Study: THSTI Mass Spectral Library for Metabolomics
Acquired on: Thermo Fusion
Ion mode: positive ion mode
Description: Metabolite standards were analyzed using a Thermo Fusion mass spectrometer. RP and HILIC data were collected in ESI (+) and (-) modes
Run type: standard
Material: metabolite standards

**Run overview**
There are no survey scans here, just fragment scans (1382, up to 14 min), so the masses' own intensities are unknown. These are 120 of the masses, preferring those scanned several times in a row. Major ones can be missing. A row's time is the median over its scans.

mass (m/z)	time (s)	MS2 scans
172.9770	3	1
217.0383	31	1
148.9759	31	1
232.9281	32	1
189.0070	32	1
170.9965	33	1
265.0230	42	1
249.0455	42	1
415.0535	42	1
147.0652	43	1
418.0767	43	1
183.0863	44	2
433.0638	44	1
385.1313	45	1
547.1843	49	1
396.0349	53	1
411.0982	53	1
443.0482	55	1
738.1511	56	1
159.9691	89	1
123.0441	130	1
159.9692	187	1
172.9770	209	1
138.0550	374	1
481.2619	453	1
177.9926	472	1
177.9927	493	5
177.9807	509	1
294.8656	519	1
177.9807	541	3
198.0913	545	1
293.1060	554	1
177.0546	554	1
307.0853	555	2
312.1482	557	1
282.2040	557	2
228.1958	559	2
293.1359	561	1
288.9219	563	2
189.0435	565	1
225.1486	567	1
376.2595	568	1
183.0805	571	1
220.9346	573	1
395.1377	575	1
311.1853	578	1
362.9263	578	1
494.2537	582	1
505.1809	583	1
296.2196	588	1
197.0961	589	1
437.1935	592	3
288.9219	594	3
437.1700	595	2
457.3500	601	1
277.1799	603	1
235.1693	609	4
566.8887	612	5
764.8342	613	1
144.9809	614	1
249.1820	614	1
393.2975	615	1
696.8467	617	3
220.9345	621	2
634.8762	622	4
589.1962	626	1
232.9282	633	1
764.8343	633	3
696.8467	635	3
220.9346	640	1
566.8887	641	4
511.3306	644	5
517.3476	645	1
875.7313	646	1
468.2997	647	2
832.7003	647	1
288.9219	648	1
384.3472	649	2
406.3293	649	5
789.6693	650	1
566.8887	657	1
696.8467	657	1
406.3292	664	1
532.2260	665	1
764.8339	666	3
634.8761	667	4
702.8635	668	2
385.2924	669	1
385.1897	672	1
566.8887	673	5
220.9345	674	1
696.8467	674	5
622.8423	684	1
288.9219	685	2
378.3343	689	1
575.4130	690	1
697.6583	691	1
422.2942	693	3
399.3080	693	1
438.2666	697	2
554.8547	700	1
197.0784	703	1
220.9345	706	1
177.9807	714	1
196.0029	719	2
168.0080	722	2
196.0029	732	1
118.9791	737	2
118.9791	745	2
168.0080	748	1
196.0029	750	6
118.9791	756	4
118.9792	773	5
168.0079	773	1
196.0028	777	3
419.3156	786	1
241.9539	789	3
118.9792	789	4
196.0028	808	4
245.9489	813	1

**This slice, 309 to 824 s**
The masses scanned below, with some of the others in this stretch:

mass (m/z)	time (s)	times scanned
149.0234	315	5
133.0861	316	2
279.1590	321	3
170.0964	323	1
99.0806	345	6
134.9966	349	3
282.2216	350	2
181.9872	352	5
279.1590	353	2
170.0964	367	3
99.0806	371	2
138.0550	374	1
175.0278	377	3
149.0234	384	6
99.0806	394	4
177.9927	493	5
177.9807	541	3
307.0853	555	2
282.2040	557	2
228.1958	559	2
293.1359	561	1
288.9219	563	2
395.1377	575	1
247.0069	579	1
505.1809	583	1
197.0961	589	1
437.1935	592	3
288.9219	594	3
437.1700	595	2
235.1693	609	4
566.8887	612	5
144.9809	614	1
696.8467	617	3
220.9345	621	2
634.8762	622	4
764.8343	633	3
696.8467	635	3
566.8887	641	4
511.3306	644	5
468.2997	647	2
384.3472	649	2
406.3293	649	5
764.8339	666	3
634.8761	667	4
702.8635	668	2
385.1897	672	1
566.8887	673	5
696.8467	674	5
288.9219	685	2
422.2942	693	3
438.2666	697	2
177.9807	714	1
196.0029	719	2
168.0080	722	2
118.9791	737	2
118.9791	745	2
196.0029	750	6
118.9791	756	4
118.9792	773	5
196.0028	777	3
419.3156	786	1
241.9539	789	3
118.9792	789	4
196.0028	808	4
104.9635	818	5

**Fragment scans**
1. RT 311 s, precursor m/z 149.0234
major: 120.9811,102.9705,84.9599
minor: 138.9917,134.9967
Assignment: Likely calcium adduct ion: CaC2H9N2O3+. This scan alone may not settle the call.

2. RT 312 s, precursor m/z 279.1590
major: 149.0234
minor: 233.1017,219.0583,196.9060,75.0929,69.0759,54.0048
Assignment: C16H23O4+; most likely C16H22O4 as [M+H]+. No structure assigned.
Possible structures for C16H22O4 [M+H]+ (probability): Dibutyl phthalate, CCCCOC(=O)c1ccccc1C(=O)OCCCC, p=0.21; Octyl hydrogen phthalate, CCCCCCCCOC(=O)c1ccccc1C(=O)O, p=0.05; Diisobutyl phthalate, CC(C)COC(=O)c1ccccc1C(=O)OCC(C)C, p=0.05; something else, p=0.69
Annotated peaks: 149.0234 = C8H5O3+ (loss of C8H18O)

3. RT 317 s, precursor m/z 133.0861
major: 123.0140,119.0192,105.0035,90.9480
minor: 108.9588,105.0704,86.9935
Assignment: Ion formula probably C6H13O3+. Some main peaks are unassigned, so the spectrum may be mixed.

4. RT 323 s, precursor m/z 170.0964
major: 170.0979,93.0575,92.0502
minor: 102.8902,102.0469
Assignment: Composition C12H12N+; not identified further. Likely class: Benzene and substituted derivatives.
Annotated peaks: 92.0502 = C6H6N+ (loss of C6H6); 93.0575 = C6H7N+•; 170.0979 = precursor

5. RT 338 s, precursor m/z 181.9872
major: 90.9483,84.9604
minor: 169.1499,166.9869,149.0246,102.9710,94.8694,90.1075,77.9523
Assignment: Likely inorganic or metal-containing ion. This scan alone may not settle the call.

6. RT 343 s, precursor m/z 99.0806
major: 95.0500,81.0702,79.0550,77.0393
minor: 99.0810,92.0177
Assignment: C6H11O+; most likely C6H10O as [M+H]+. No structure assigned.

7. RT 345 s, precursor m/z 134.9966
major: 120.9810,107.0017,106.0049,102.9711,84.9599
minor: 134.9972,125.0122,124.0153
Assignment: Likely inorganic or metal-containing ion.

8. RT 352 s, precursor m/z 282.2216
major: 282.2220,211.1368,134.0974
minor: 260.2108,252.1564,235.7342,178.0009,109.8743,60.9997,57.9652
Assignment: C20H28N+; most likely C20H27N as [M+H]+. No structure assigned.
Annotated peaks: 134.0974 = C9H12N+ (loss of C11H16); 211.1368 = C15H17N+•; 282.2220 = precursor

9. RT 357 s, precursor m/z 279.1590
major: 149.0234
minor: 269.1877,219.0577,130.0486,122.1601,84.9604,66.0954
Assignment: C16H23O4+; most likely C16H22O4 as [M+H]+. No structure assigned. This scan alone may not settle the call.
Possible structures for C16H22O4 [M+H]+ (probability): Dibutyl phthalate, CCCCOC(=O)c1ccccc1C(=O)OCCCC, p=0.27; Diisobutyl phthalate, CC(C)COC(=O)c1ccccc1C(=O)OCC(C)C, p=0.07; MEHP, CCCCC(CC)COC(=O)c1ccccc1C(=O)O, p=0.05; Octyl hydrogen phthalate, CCCCCCCCOC(=O)c1ccccc1C(=O)O, p=0.05; something else, p=0.56
Annotated peaks: 149.0234 = C8H5O3+ (loss of C8H18O)

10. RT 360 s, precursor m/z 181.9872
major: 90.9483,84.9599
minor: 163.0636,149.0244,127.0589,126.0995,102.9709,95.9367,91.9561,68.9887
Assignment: Likely inorganic or metal-containing ion. This scan alone may not settle the call.

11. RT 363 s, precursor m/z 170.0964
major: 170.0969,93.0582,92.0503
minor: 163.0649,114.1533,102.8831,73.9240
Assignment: Composition C12H12N+; not identified further. Likely class: Benzene and substituted derivatives.
Annotated peaks: 92.0503 = C6H6N+ (loss of C6H6); 93.0582 = C6H7N+•; 170.0969 = precursor

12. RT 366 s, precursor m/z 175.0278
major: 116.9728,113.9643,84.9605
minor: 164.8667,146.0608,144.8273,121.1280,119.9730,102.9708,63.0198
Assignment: Likely inorganic or metal-containing ion.

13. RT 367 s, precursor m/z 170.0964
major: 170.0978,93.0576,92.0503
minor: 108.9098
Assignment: Composition C12H12N+; not identified further.
Annotated peaks: 92.0503 = C6H6N+ (loss of C6H6); 93.0576 = C6H7N+•; 170.0978 = precursor

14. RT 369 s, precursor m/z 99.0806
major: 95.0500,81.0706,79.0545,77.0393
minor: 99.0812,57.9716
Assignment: C6H11O+; most likely C6H10O as [M+H]+. No structure assigned.

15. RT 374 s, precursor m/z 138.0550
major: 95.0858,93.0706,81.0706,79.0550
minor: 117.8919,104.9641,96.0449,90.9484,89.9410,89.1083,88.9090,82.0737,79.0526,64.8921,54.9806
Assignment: Composition C7H8NO2+; not identified further. Some main peaks are unassigned, so the spectrum may be mixed.

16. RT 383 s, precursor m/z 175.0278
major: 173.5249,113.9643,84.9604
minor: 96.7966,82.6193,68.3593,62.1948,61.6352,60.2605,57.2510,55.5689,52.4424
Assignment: Likely inorganic or metal-containing ion. This scan alone may not settle the call.

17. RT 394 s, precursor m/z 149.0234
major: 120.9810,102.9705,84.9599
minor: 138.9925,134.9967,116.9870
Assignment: Composition C8H5O3+; not identified further. May be an in-source fragment. Some main peaks are unassigned, so the spectrum may be mixed.

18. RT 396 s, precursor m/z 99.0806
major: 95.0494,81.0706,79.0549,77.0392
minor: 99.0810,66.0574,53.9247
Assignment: C6H11O+; most likely C6H10O as [M+H]+. No structure assigned.

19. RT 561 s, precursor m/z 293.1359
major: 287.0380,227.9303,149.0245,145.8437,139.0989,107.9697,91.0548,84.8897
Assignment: Ion formula probably C14H22NaO5+. Another ion of the same compound would help confirm this. Some main peaks are unassigned, so the spectrum may be mixed.

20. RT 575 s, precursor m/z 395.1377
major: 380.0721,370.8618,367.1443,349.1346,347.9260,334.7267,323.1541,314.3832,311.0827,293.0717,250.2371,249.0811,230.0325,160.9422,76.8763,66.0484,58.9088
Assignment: Candidate ion formulas, none certain: C16H27O9S+, score 0.37. Neutral losses: CO to 367.1443, CH2O2 to 349.1346, C6H10O4 to 249.0811.

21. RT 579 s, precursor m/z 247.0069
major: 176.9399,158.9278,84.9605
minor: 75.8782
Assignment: Likely inorganic or metal-containing ion.

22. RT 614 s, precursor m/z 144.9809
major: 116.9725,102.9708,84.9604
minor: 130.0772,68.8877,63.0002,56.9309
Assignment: Likely inorganic or metal-containing ion.

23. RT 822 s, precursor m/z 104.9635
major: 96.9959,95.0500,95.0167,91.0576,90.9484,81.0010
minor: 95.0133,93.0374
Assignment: Not annotated.

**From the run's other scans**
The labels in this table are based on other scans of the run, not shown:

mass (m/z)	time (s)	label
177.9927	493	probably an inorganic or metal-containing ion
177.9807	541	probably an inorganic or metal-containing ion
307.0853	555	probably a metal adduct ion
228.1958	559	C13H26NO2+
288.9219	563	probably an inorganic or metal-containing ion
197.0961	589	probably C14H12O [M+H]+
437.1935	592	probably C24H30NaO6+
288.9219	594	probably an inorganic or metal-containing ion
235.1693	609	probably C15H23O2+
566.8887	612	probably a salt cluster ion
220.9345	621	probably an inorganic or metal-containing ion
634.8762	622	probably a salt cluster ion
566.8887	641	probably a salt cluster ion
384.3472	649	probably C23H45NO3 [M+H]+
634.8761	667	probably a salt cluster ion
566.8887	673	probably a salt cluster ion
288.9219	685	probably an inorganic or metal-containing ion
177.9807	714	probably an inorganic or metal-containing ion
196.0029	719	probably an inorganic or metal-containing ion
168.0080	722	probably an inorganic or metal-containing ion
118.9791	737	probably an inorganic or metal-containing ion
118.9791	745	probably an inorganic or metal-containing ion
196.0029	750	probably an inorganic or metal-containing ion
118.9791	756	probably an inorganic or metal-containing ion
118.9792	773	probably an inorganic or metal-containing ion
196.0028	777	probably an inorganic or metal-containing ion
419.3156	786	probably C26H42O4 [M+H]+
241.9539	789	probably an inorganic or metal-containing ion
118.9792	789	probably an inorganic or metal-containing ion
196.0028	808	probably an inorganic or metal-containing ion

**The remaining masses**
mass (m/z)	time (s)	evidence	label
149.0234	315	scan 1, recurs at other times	probably a calcium adduct ion (perhaps background, or a peak's tail)
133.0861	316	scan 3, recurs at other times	tentatively C6H13O3+ (the spectrum may be mixed) (perhaps background, or a peak's tail)
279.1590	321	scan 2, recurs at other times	probably C16H22O4 [M+H]+ (perhaps background, or a peak's tail)
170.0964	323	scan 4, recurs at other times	C12H12N+ (perhaps background, or a peak's tail)
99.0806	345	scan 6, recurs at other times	probably C6H10O [M+H]+ (perhaps background, or a peak's tail)
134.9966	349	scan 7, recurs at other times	probably an inorganic or metal-containing ion (perhaps background, or a peak's tail)
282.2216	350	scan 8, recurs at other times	probably C20H27N [M+H]+ (perhaps background, or a peak's tail)
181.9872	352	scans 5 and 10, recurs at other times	probably an inorganic or metal-containing ion (perhaps background, or a peak's tail)
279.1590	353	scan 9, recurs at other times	probably C16H22O4 [M+H]+ (perhaps background, or a peak's tail)
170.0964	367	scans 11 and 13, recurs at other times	C12H12N+ (perhaps background, or a peak's tail)
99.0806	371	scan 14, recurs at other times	probably C6H10O [M+H]+ (perhaps background, or a peak's tail)
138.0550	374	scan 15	probably C7H8NO2+ (the spectrum may be mixed)
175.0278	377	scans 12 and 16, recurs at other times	probably an inorganic or metal-containing ion (perhaps background, or a peak's tail)
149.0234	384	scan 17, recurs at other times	probably C8H5O3+ (the spectrum may be mixed) (perhaps background, or a peak's tail)
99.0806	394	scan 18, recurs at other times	probably C6H10O [M+H]+ (perhaps background, or a peak's tail)
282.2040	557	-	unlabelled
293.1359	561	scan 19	tentatively C14H22NaO5+ (the spectrum may be mixed)
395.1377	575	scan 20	unlabelled
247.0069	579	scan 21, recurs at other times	probably an inorganic or metal-containing ion (perhaps background, or a peak's tail)
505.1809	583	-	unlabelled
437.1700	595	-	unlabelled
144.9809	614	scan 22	probably an inorganic or metal-containing ion
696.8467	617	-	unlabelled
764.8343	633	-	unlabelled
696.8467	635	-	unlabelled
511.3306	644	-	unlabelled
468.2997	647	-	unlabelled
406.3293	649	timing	probably [M+Na]+ of the molecule that gives 384.3472 (C23H45NO3)
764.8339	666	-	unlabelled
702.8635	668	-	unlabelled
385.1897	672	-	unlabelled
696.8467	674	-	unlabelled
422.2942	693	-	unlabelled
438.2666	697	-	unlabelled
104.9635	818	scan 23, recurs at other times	unlabelled (perhaps background, or a peak's tail)

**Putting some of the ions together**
- At 649 s, 2 masses probably come from one molecule, C23H45NO3: 384.3472 [M+H]+ and 406.3293 [M+Na]+.